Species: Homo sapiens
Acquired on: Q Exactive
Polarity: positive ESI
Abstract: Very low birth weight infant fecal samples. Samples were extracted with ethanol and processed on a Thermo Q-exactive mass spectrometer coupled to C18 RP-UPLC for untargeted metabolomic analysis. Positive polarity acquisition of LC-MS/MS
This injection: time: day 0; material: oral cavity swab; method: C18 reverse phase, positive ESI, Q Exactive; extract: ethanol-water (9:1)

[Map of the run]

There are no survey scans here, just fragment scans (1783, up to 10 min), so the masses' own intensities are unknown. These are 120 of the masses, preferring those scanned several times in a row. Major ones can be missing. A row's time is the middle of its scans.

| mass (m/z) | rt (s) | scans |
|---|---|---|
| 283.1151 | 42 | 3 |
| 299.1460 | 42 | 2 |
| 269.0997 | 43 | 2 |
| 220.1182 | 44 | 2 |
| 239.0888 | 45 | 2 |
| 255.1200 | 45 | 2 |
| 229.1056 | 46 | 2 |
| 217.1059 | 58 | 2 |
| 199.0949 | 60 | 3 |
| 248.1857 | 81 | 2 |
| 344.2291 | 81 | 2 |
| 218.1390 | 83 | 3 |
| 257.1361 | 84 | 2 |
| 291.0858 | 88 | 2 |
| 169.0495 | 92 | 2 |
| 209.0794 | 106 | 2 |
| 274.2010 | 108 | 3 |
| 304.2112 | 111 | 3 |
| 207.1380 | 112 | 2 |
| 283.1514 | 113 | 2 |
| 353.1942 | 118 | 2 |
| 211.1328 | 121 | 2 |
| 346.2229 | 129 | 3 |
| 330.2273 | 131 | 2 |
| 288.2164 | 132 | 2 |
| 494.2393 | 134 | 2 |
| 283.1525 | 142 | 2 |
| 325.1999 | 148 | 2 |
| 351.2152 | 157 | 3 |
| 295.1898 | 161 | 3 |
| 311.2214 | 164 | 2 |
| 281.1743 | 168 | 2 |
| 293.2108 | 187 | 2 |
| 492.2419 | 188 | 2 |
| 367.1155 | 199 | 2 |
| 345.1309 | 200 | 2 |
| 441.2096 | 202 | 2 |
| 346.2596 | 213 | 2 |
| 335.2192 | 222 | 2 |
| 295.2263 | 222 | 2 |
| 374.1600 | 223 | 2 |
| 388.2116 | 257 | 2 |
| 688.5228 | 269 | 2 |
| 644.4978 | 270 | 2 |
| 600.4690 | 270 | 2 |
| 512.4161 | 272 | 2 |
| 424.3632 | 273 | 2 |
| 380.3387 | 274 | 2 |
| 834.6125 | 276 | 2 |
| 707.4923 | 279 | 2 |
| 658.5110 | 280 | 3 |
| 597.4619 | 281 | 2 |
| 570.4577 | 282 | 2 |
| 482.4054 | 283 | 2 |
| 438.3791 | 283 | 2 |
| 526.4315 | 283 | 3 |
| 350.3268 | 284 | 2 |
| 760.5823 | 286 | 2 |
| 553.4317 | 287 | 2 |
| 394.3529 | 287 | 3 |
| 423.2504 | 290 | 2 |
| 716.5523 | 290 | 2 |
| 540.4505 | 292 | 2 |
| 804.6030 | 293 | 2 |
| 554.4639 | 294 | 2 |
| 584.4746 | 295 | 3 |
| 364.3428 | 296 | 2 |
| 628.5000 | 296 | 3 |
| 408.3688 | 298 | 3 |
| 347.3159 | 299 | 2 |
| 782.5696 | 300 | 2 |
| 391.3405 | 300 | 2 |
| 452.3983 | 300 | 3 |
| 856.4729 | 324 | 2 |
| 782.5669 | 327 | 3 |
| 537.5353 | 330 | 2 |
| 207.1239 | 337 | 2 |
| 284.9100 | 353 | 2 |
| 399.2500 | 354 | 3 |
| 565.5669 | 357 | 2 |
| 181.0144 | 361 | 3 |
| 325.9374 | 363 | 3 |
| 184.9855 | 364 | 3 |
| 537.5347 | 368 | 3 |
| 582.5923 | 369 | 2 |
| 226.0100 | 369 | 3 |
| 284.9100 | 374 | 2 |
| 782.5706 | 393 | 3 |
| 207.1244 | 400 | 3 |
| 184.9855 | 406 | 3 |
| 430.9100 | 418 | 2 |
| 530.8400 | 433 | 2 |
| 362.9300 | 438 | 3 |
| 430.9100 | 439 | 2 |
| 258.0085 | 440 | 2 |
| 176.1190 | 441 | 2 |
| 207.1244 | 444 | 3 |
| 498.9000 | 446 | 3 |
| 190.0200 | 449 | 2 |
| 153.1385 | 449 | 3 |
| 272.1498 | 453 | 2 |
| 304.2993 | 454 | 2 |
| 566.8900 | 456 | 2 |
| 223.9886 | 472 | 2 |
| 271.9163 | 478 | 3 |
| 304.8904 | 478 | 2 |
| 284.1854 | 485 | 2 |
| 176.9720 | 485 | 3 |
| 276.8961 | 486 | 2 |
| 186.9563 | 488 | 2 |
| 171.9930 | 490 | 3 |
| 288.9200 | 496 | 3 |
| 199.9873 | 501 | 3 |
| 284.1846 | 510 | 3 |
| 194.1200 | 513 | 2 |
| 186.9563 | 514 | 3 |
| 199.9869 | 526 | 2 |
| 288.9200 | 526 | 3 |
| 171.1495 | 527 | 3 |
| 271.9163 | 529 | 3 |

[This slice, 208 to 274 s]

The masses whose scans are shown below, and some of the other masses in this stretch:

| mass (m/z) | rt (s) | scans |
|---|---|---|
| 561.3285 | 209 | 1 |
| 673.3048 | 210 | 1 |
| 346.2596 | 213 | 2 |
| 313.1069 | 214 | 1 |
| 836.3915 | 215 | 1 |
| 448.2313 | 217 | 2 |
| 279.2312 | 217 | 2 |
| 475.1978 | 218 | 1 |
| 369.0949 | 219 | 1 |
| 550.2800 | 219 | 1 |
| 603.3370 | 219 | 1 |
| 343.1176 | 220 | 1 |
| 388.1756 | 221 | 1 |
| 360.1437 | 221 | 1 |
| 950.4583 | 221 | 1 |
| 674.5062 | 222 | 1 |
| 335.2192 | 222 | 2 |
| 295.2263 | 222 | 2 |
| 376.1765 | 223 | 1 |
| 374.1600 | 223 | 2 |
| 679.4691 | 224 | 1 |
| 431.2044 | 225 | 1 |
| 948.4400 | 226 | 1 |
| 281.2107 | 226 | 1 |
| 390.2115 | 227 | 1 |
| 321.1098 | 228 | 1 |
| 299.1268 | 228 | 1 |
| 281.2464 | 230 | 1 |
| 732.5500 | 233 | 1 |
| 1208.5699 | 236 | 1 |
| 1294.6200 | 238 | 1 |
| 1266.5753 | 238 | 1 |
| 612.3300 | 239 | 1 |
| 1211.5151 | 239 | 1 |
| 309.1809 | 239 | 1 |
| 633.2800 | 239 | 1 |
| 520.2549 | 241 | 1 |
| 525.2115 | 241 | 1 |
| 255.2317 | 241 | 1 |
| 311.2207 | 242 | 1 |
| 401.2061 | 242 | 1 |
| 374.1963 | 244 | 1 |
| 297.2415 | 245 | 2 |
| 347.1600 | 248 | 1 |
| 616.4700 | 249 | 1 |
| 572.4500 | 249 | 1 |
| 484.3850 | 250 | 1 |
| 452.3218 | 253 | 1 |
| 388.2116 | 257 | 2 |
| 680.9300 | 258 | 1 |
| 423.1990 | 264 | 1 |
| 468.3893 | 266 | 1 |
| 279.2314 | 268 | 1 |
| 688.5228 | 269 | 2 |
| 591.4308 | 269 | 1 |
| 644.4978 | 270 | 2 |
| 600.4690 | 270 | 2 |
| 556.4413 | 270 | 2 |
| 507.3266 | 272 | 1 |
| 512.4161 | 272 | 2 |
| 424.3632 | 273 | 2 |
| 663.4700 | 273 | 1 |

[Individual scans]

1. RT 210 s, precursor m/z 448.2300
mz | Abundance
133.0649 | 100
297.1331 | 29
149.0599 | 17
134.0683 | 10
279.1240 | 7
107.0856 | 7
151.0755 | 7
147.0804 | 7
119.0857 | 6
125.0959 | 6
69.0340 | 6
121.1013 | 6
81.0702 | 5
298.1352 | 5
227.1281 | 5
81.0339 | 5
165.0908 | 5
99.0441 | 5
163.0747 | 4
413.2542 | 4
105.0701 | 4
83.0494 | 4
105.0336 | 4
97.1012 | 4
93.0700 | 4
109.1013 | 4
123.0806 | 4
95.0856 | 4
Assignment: Likely formula C24H30O7 ([M+NH4]+, ion C24H34NO7+).
Assigned peaks:
- 69.0340 C4H5O+
- 81.0339 C5H5O+
- 81.0702 C6H9+
- 83.0494 C5H7O+
- 93.0700 C7H9+
- 95.0856 C7H11+
- 97.1012 C7H13+
- 99.0441 C5H7O2+
- 105.0336 C7H5O+
- 105.0701 C8H9+
- 107.0856 C8H11+
- 109.1013 C8H13+
- 119.0857 C9H11+
- 121.1013 C9H13+
- 123.0806 C8H11O+
- 125.0959 C8H13O+
- 133.0649 C9H9O+
- 147.0804 C10H11O+
- 149.0599 C9H9O2+
- 151.0755 C9H11O2+
- 163.0747 C10H11O2+
- 165.0908 C10H13O2+
- 227.1281 C12H19O4+
- 279.1240 C15H19O5+ loss of C9H15NO2
- 297.1331 C15H21O6+ loss of C9H13NO

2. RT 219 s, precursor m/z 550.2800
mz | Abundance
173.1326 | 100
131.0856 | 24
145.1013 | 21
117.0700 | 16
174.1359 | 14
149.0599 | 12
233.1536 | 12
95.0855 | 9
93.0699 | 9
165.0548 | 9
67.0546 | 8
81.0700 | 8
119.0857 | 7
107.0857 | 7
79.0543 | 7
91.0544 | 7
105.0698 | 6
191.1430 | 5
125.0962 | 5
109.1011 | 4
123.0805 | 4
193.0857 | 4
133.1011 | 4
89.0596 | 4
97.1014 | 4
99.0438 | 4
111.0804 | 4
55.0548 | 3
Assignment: Candidate ion formulas, none certain: C32H40NO7+ 0.65. Assuming C32H40NO7+: fragment formulas: 233.1536 C15H21O2+, 191.1430 C13H19O+, 173.1326 C13H17+, 165.0548 C9H9O3+, 149.0599 C9H9O2+, 145.1013 C11H13+, 131.0856 C10H11+, 125.0962 C8H13O+, 123.0805 C8H11O+, 119.0857 C9H11+, 117.0700 C9H9+, 109.1011 C8H13+, 107.0857 C8H11+, 105.0698 C8H9+, 95.0855 C7H11+, 93.0699 C7H9+, 91.0544 C7H7+, 81.0700 C6H9+, 79.0543 C6H7+, 67.0546 C5H7+. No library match.

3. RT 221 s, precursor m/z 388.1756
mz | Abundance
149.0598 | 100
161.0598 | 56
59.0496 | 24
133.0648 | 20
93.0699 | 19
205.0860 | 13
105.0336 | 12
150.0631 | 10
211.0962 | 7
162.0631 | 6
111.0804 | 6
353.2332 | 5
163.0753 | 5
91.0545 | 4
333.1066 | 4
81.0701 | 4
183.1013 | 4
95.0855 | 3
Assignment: Likely formula C21H22O6 ([M+NH4]+, ion C21H26NO6+).
Assigned peaks:
- 59.0496 C3H7O+
- 91.0545 C7H7+
- 93.0699 C7H9+
- 105.0336 C7H5O+
- 111.0804 C7H11O+
- 133.0648 C9H9O+
- 149.0598 C9H9O2+
- 161.0598 C10H9O2+
- 163.0753 C10H11O2+
- 205.0860 C12H13O3+ loss of C9H13NO3
- 211.0962 C11H15O4+ loss of C10H11NO2

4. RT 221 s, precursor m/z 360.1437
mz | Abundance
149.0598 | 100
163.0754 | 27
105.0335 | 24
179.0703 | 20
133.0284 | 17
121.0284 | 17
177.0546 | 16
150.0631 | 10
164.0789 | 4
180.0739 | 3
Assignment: Likely formula C19H18O6 ([M+NH4]+, ion C19H22NO6+). Likely class: Benzene and substituted derivatives.
Chance of each structure for C19H18O6 [M+NH4]+:
- 2-[2-(2-oxo-2-phenylacetyl)oxyethoxy]ethyl benzoate, O=C(OCCOCCOC(=O)c1ccccc1)C(=O)c1ccccc1: 10%
- O=Cc1ccc(C(=O)OCCOCCOC(=O)c2ccccc2)cc1 (in silico): 4%
- none of these: 86%
Assigned peaks:
- 105.0335 C7H5O+
- 121.0284 C7H5O2+
- 133.0284 C8H5O2+
- 149.0598 C9H9O2+
- 163.0754 C10H11O2+ loss of C9H11NO4
- 177.0546 C10H9O3+ loss of C9H13NO3
- 179.0703 C10H11O3+ loss of C9H11NO3

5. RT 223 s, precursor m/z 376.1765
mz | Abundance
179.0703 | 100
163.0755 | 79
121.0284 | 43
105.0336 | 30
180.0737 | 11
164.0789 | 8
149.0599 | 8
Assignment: Likely formula C20H22O6 ([M+NH4]+, ion C20H26NO6+). Likely class: Benzene and substituted derivatives.
Assigned peaks:
- 105.0336 C7H5O+
- 121.0284 C7H5O2+
- 149.0599 C9H9O2+
- 163.0755 C10H11O2+
- 179.0703 C10H11O3+ loss of C10H15NO3

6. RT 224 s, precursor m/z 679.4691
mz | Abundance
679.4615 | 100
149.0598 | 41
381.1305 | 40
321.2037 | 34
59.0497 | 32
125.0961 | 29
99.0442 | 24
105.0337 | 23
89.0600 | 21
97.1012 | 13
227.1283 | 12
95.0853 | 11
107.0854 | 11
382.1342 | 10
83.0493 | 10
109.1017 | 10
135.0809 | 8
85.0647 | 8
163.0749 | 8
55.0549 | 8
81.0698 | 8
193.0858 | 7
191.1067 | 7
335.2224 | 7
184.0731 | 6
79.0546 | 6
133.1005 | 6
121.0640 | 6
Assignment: Low-mass fragments fit 135.0809 C9H11O+, 133.1005 C10H13+, 125.0961 C8H13O+, 109.1017 C8H13+, 107.0854 C8H11+, 99.0442 C5H7O2+, 97.1012 C7H13+, 95.0853 C7H11+, 89.0600 C4H9O2+, 83.0493 C5H7O+, 81.0698 C6H9+, 79.0546 C6H7+, 59.0497 C3H7O+, 55.0549 C4H7+. Formula: undetermined. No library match.

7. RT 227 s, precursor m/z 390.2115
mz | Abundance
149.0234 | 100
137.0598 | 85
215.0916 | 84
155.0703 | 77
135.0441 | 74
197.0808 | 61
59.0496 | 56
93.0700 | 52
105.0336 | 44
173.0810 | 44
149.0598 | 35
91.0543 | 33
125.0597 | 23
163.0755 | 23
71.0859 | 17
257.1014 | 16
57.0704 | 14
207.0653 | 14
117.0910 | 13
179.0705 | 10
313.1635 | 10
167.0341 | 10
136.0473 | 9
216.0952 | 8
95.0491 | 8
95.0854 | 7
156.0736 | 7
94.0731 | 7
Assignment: Likely formula C18H28O8 ([M+NH4]+, ion C18H32NO8+).
Assigned peaks:
- 57.0704 C4H9+
- 59.0496 C3H7O+
- 71.0859 C5H11+
- 91.0543 C7H7+
- 93.0700 C7H9+
- 95.0491 C6H7O+
- 95.0854 C7H11+
- 105.0336 C7H5O+
- 117.0910 C6H13O2+
- 125.0597 C7H9O2+
- 135.0441 C8H7O2+
- 137.0598 C8H9O2+
- 149.0234 C8H5O3+
- 149.0598 C9H9O2+
- 155.0703 C8H11O3+
- 163.0755 C10H11O2+
- 167.0341 C8H7O4+
- 173.0810 C8H13O4+
- 179.0705 C10H11O3+
- 197.0808 C10H13O4+ loss of C8H19NO4
- 207.0653 C11H11O4+
- 215.0916 C10H15O5+ loss of C8H17NO3
- 257.1014 C12H17O6+ loss of C6H15NO2
- 313.1635 C16H25O6+ loss of C2H7NO2

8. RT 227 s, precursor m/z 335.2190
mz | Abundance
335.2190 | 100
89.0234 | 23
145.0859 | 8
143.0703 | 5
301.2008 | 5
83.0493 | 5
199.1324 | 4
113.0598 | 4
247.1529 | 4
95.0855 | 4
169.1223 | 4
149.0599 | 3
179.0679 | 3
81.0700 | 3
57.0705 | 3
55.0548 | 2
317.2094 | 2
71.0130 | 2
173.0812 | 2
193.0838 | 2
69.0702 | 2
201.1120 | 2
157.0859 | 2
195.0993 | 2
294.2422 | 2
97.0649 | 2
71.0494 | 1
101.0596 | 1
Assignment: Likely formula C18H32O4 ([M+Na]+, ion C18H32NaO4+).
Assigned peaks:
- 55.0548 C4H7+
- 57.0705 C4H9+
- 69.0702 C5H9+
- 71.0130 C3H3O2+
- 71.0494 C4H7O+
- 81.0700 C6H9+
- 83.0493 C5H7O+
- 89.0234 C3H5O3+
- 95.0855 C7H11+
- 97.0649 C6H9O+
- 101.0596 C5H9O2+
- 113.0598 C6H9O2+
- 143.0703 C7H11O3+ loss of C11H21NaO
- 145.0859 C7H13O3+ loss of C11H19NaO
- 149.0599 C9H9O2+
- 157.0859 C8H13O3+ loss of C10H19NaO
- 169.1223 C10H17O2+ loss of C8H15NaO2
- 173.0812 C8H13O4+ loss of C10H19Na
- 179.0679 C8H12NaO3+ loss of C10H20O
- 193.0838 C9H14NaO3+ loss of C9H18O
- 195.0993 C9H16NaO3+ loss of C9H16O
- 199.1324 C11H19O3+ loss of C7H13NaO
- 201.1120 C10H17O4+ loss of C8H15Na
- 317.2094 C18H30NaO3+ loss of H2O
- 335.2190 precursor

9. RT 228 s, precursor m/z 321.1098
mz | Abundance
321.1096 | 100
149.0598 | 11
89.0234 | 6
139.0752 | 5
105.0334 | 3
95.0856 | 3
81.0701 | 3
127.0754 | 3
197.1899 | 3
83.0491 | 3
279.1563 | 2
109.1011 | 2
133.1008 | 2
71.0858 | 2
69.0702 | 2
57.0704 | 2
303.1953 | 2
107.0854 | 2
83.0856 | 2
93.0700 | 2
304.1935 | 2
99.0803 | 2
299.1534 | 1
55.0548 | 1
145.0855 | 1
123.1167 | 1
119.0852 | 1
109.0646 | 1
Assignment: Likely formula C18H18O4 ([M+Na]+, ion C18H18NaO4+). This ion alone may not settle the call.
Assigned peaks:
- 55.0548 C4H7+
- 57.0704 C4H9+
- 69.0702 C5H9+
- 71.0858 C5H11+
- 81.0701 C6H9+
- 83.0491 C5H7O+
- 83.0856 C6H11+
- 89.0234 C3H5O3+
- 93.0700 C7H9+
- 95.0856 C7H11+
- 99.0803 C6H11O+
- 105.0334 C7H5O+
- 107.0854 C8H11+
- 109.0646 C7H9O+
- 109.1011 C8H13+
- 119.0852 C9H11+
- 127.0754 C7H11O2+ loss of C11H7NaO2
- 133.1008 C10H13+ loss of C8H5NaO4
- 139.0752 C8H11O2+ loss of C10H7NaO2
- 145.0855 C7H13O3+ loss of C11H5NaO
- 149.0598 C9H9O2+ loss of C9H9NaO2
- 321.1096 precursor

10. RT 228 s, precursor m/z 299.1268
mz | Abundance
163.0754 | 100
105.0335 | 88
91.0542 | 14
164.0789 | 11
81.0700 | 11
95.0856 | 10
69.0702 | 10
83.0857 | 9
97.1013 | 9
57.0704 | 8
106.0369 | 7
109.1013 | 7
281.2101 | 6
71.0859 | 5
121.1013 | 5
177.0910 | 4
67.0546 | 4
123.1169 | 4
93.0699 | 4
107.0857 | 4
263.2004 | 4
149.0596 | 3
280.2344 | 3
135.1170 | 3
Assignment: Comes out with scan 9, and the two masses fit one molecule, C18H18O4, as [M+Na]+ there and [M+H]+ here. That would make the ion C18H19O4+.
Assigned peaks:
- 57.0704 C4H9+
- 67.0546 C5H7+
- 69.0702 C5H9+
- 71.0859 C5H11+
- 81.0700 C6H9+
- 83.0857 C6H11+
- 91.0542 C7H7+
- 95.0856 C7H11+
- 97.1013 C7H13+
- 105.0335 C7H5O+ loss of C11H14O3
- 109.1013 C8H13+ loss of C10H6O4
- 121.1013 C9H13+ loss of C9H6O4
- 163.0754 C10H11O2+ loss of C8H8O2
- 177.0910 C11H13O2+ loss of C7H6O2

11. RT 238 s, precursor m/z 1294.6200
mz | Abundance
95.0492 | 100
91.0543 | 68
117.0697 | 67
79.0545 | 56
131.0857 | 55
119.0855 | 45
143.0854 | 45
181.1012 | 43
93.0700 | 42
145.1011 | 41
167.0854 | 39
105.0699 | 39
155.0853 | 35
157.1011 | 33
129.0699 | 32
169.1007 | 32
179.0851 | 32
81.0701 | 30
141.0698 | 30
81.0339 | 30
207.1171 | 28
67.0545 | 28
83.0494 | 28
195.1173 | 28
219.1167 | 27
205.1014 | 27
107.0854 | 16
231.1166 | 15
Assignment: Low-mass fragments fit 169.1007 C13H13+, 157.1011 C12H13+, 155.0853 C12H11+, 145.1011 C11H13+, 143.0854 C11H11+, 141.0698 C11H9+, 131.0857 C10H11+, 129.0699 C10H9+, 119.0855 C9H11+, 117.0697 C9H9+, 107.0854 C8H11+, 105.0699 C8H9+, 95.0492 C6H7O+, 93.0700 C7H9+, 91.0543 C7H7+, 83.0494 C5H7O+, 81.0701 C6H9+, 81.0339 C5H5O+, 79.0545 C6H7+, 67.0545 C5H7+. Formula: undetermined. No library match.

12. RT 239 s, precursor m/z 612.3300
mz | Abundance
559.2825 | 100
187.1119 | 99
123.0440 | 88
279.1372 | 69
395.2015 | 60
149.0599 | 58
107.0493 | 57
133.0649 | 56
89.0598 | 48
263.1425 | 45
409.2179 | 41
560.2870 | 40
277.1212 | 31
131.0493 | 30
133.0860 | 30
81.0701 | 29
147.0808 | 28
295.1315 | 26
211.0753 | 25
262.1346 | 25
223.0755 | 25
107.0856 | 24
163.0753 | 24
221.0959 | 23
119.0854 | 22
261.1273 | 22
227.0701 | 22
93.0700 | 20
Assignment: Likely formula C38H42O6 ([M+NH4]+, ion C38H46NO6+).
Assigned peaks:
- 81.0701 C6H9+
- 93.0700 C7H9+
- 107.0493 C7H7O+
- 107.0856 C8H11+
- 119.0854 C9H11+
- 123.0440 C7H7O2+
- 131.0493 C9H7O+
- 133.0649 C9H9O+
- 147.0808 C10H11O+
- 149.0599 C9H9O2+
- 163.0753 C10H11O2+
- 187.1119 C13H15O+
- 211.0753 C14H11O2+
- 221.0959 C16H13O+
- 223.0755 C15H11O2+
- 227.0701 C14H11O3+
- 261.1273 C19H17O+
- 262.1346 C19H18O+•
- 263.1425 C19H19O+
- 277.1212 C19H17O2+
- 279.1372 C19H19O2+
- 395.2015 C28H27O2+
- 409.2179 C29H29O2+
- 559.2825 C38H39O4+ loss of 2 H2O + NH3

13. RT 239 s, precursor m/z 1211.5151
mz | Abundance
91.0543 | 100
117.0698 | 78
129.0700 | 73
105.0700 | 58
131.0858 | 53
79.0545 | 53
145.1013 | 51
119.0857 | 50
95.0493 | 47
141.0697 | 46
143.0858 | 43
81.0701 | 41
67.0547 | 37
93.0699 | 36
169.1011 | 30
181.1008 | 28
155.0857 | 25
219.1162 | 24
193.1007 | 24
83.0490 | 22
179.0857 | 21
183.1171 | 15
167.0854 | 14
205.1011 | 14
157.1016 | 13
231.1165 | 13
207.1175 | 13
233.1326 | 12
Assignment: Low-mass fragments fit 169.1011 C13H13+, 157.1016 C12H13+, 155.0857 C12H11+, 145.1013 C11H13+, 143.0858 C11H11+, 141.0697 C11H9+, 131.0858 C10H11+, 129.0700 C10H9+, 119.0857 C9H11+, 117.0698 C9H9+, 105.0700 C8H9+, 95.0493 C6H7O+, 93.0699 C7H9+, 91.0543 C7H7+, 81.0701 C6H9+, 79.0545 C6H7+, 67.0547 C5H7+. Formula: undetermined. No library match.

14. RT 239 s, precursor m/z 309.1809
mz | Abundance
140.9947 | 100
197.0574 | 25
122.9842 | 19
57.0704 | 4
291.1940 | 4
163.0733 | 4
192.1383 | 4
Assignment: Likely formula C14H29O5P ([M+H]+, ion C14H30O5P+). Likely class: Organic phosphonic acids and derivatives.
Assigned peaks:
- 122.9842 C2H4O4P+ loss of C12H26O
- 140.9947 C2H6O5P+ loss of C12H24
- 197.0574 C6H14O5P+ loss of C8H16

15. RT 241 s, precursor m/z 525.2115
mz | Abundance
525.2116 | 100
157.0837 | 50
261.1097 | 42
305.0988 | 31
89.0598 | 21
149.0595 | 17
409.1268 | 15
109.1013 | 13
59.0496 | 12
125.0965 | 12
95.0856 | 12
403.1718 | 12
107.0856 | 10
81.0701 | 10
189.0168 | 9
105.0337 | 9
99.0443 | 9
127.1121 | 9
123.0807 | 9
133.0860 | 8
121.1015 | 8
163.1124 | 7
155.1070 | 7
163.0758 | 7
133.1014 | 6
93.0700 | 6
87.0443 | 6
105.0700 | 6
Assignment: Likely formula C27H34O9 ([M+Na]+, ion C27H34NaO9+).
Assigned peaks:
- 59.0496 C3H7O+
- 81.0701 C6H9+
- 87.0443 C4H7O2+
- 89.0598 C4H9O2+
- 93.0700 C7H9+
- 95.0856 C7H11+
- 99.0443 C5H7O2+
- 105.0337 C7H5O+
- 105.0700 C8H9+
- 107.0856 C8H11+
- 109.1013 C8H13+
- 121.1015 C9H13+
- 123.0807 C8H11O+
- 125.0965 C8H13O+
- 127.1121 C8H15O+
- 133.0860 C6H13O3+
- 133.1014 C10H13+
- 149.0595 C9H9O2+
- 155.1070 C9H15O2+
- 157.0837 C6H14NaO3+
- 163.0758 C10H11O2+
- 163.1124 C11H15O+
- 189.0168 C8H6NaO4+
- 261.1097 C13H18NaO4+
- 305.0988 C14H18NaO6+
- 403.1718 C20H28NaO7+ loss of C7H6O2
- 409.1268 C21H22NaO7+ loss of C6H12O2
- 525.2116 precursor

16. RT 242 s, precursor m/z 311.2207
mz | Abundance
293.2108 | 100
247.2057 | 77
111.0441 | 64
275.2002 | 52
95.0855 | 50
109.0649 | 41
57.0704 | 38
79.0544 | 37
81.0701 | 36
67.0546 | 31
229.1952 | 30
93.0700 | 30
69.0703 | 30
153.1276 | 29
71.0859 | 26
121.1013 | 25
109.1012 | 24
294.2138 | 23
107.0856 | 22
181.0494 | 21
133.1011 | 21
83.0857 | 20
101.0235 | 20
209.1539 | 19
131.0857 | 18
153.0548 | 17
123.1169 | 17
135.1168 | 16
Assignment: Level 3: related to the [M+H]+ ion of Acaranoic acid, CCCCCCCCCCC1CC(C(=O)O)C(C)C(=O)O1, with +C (+12.0000 Da). Ion C18H31O4+, neutral C18H30O4. Treat the relationship as a lead only.
Assigned peaks:
- 57.0704 C4H9+
- 67.0546 C5H7+
- 69.0703 C5H9+
- 71.0859 C5H11+
- 79.0544 C6H7+
- 81.0701 C6H9+
- 83.0857 C6H11+
- 93.0700 C7H9+
- 95.0855 C7H11+
- 107.0856 C8H11+
- 109.0649 C7H9O+
- 109.1012 C8H13+
- 121.1013 C9H13+ loss of C9H18O4
- 123.1169 C9H15+ loss of C9H16O4
- 131.0857 C10H11+
- 133.1011 C10H13+ loss of C8H18O4
- 135.1168 C10H15+ loss of C8H16O4
- 153.0548 C8H9O3+ loss of C10H22O
- 229.1952 C17H25+
- 247.2057 C17H27O+ loss of CH2O2 + H2O
- 275.2002 C18H27O2+ loss of 2 H2O
- 293.2108 C18H29O3+ loss of H2O

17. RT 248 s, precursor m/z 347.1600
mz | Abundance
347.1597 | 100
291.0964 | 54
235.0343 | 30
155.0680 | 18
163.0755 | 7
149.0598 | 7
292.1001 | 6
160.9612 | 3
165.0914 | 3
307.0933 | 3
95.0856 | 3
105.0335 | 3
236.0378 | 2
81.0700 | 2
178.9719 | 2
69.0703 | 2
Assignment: Likely formula C14H29O6P ([M+Na]+, ion C14H29NaO6P+).
Chance of each structure for C14H29O6P [M+Na]+:
- CCCCOC(=O)COP(=O)(OCCCC)OCCCC (in silico): 17%
- none of these: 83%
Assigned peaks:
- 95.0856 C7H11+
- 105.0335 C7H5O+
- 149.0598 C9H9O2+
- 155.0680 C6H12NaO3+ loss of C8H17O3P
- 160.9612 C2H3NaO5P+ loss of C12H26O
- 163.0755 C10H11O2+
- 165.0914 C10H13O2+
- 235.0343 C6H13NaO6P+ loss of C8H16
- 291.0964 C10H21NaO6P+ loss of C4H8
- 347.1597 precursor

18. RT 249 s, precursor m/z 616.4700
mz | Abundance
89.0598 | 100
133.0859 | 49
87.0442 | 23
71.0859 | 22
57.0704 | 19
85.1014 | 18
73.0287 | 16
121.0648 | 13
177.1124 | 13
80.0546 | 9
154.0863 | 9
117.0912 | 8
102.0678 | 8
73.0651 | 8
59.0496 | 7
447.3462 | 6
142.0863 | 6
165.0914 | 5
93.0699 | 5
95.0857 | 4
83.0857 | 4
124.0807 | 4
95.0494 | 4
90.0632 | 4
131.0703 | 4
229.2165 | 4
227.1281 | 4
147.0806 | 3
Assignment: Low-mass fragments fit 154.0863 C8H12NO2+, 142.0863 C7H12NO2+, 133.0859 C6H13O3+, 121.0648 C8H9O+, 117.0912 C6H13O2+, 89.0598 C4H9O2+, 87.0442 C4H7O2+, 85.1014 C6H13+, 73.0651 C4H9O+, 73.0287 C3H5O2+, 71.0859 C5H11+, 59.0496 C3H7O+, 57.0704 C4H9+. Formula: undetermined. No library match.

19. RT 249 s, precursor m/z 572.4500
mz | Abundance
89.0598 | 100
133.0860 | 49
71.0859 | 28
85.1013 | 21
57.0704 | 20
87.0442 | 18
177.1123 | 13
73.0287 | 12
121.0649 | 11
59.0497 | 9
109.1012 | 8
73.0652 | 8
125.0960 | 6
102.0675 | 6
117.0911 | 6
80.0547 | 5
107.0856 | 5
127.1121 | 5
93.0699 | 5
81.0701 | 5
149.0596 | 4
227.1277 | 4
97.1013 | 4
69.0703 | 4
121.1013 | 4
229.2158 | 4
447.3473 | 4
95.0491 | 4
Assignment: Low-mass fragments fit 133.0860 C6H13O3+, 121.0649 C8H9O+, 117.0911 C6H13O2+, 109.1012 C8H13+, 107.0856 C8H11+, 89.0598 C4H9O2+, 87.0442 C4H7O2+, 85.1013 C6H13+, 73.0652 C4H9O+, 73.0287 C3H5O2+, 71.0859 C5H11+, 59.0497 C3H7O+, 57.0704 C4H9+. Candidate ion formulas, none certain: C32H62NO7+ 0.35. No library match.

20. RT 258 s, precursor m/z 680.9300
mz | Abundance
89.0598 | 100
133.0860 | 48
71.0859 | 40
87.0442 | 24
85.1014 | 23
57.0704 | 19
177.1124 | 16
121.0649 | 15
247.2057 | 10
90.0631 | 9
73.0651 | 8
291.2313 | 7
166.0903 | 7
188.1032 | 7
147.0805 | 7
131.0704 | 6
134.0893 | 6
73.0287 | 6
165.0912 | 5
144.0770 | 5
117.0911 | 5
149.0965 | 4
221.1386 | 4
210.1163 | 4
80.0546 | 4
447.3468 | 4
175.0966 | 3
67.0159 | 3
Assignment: Low-mass fragments fit 133.0860 C6H13O3+, 131.0704 C6H11O3+, 121.0649 C8H9O+, 89.0598 C4H9O2+, 87.0442 C4H7O2+, 85.1014 C6H13+, 73.0651 C4H9O+, 73.0287 C3H5O2+, 71.0859 C5H11+, 57.0704 C4H9+. Formula: undetermined. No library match.

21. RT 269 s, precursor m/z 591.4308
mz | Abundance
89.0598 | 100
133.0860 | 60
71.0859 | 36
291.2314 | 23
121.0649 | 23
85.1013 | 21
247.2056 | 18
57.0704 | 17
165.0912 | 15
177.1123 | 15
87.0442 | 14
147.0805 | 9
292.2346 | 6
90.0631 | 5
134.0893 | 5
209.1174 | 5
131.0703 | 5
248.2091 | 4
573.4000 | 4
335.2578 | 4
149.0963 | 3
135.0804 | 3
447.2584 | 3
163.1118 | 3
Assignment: Best ion formula, uncertain: C31H60NO9+. The selected precursor is its M+1 isotope peak.

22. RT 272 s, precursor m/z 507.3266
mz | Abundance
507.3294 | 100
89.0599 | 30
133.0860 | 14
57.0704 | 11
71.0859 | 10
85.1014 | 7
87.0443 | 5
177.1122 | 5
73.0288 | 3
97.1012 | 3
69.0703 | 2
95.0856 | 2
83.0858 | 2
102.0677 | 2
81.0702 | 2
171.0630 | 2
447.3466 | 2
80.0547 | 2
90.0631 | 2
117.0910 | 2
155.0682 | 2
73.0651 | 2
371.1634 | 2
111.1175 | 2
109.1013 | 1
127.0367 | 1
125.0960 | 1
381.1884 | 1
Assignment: Likely formula C27H48O7 ([M+Na]+, ion C27H48NaO7+).
Chance of each structure for C27H48O7 [M+Na]+:
- CCCCCCC(C)(C)c1ccc(OCCOCCOCCOCCOCCOCCO)cc1: 35%
- CCCCCCCCCc1ccc(OCCOCCOCCOCCOCCOCCO)cc1: 6%
- none of these: 59%
Assigned peaks:
- 57.0704 C4H9+
- 69.0703 C5H9+
- 71.0859 C5H11+
- 73.0288 C3H5O2+
- 73.0651 C4H9O+
- 81.0702 C6H9+
- 83.0858 C6H11+
- 85.1014 C6H13+
- 87.0443 C4H7O2+
- 95.0856 C7H11+
- 97.1012 C7H13+
- 109.1013 C8H13+
- 111.1175 C8H15+
- 117.0910 C6H13O2+
- 125.0960 C8H13O+
- 127.0367 C4H8NaO3+
- 155.0682 C6H12NaO3+
- 171.0630 C6H12NaO4+
- 381.1884 C18H30NaO7+ loss of C9H18
- 507.3294 precursor

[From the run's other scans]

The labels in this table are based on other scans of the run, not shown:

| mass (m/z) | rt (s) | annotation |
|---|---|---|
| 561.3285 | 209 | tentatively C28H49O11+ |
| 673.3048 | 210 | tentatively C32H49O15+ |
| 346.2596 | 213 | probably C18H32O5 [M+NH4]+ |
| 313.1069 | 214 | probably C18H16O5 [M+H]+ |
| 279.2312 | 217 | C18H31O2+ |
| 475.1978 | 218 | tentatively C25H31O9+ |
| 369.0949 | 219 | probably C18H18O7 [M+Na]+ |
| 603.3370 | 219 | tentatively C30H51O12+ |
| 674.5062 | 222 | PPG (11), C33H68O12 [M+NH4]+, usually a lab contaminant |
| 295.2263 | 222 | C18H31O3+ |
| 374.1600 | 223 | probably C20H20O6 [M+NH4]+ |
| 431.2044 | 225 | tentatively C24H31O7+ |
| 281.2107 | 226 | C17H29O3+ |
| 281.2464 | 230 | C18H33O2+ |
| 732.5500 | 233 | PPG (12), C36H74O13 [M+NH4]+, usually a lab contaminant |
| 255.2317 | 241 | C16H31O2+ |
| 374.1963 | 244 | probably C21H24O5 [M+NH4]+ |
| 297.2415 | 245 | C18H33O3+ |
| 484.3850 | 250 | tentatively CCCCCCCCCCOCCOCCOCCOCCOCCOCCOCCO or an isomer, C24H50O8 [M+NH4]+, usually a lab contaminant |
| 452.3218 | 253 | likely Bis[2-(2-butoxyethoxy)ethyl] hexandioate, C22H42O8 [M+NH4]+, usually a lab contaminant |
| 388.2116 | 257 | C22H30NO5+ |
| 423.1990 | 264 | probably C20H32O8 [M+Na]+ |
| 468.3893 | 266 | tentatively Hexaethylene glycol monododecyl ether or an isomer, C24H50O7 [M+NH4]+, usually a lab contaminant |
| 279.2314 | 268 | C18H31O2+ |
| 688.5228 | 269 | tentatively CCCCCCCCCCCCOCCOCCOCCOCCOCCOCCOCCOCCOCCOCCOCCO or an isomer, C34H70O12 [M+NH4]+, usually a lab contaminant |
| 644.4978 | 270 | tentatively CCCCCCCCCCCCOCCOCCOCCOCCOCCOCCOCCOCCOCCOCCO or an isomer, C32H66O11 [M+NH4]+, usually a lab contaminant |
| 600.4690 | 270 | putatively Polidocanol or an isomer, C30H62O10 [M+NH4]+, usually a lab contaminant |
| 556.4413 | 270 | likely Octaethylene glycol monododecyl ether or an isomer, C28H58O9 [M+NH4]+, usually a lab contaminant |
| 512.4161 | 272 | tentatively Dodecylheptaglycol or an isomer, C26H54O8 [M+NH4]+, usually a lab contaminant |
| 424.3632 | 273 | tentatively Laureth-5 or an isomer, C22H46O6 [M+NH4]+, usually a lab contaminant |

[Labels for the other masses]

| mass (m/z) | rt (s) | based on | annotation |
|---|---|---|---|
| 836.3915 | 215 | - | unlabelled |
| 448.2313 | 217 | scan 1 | probably C24H30O7 [M+NH4]+ |
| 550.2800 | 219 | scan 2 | unlabelled |
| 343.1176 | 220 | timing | probably [M+H]+ of the molecule that gives 360.1437 (C19H18O6) |
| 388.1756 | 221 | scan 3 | probably C21H22O6 [M+NH4]+ |
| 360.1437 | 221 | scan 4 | probably C19H18O6 [M+NH4]+ |
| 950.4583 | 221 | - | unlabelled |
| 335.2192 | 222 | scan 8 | probably C18H32O4 [M+Na]+ |
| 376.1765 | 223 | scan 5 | probably C20H22O6 [M+NH4]+ |
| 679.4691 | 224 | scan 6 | unlabelled |
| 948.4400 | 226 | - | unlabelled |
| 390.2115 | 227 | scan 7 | probably C18H28O8 [M+NH4]+ |
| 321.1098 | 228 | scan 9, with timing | probably [M+Na]+ of the molecule that gives 299.1268 (C18H18O4) |
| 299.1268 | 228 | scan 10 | probably C18H18O4 [M+H]+ |
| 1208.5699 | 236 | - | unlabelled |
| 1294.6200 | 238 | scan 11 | unlabelled |
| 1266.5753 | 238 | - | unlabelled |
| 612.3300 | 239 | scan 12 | probably C38H42O6 [M+NH4]+ |
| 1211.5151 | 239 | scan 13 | unlabelled |
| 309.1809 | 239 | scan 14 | probably C14H29O5P [M+H]+ |
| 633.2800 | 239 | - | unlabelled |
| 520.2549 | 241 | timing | probably [M+NH4]+ of the molecule that gives 525.2115 (C27H34O9) |
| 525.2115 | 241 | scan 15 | probably C27H34O9 [M+Na]+ |
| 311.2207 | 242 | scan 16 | probably C18H30O4 [M+H]+ |
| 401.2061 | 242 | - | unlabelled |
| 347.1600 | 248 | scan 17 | probably C14H29O6P [M+Na]+ |
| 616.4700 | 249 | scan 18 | unlabelled |
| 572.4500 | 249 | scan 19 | unlabelled |
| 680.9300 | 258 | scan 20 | unlabelled |
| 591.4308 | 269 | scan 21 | perhaps an isotope peak of C31H60NO9+ |
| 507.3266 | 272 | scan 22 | probably C27H48O7 [M+Na]+ |
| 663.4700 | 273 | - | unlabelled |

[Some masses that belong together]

- At 221 s, 2 masses probably come from one molecule, C19H18O6: 360.1437 [M+NH4]+ and 343.1176 [M+H]+.
- At 228 s, 2 masses probably come from one molecule, C18H18O4: 299.1268 [M+H]+ and 321.1098 [M+Na]+.
- At 241 s, 2 masses probably come from one molecule, C27H34O9: 525.2115 [M+Na]+ and 520.2549 [M+NH4]+.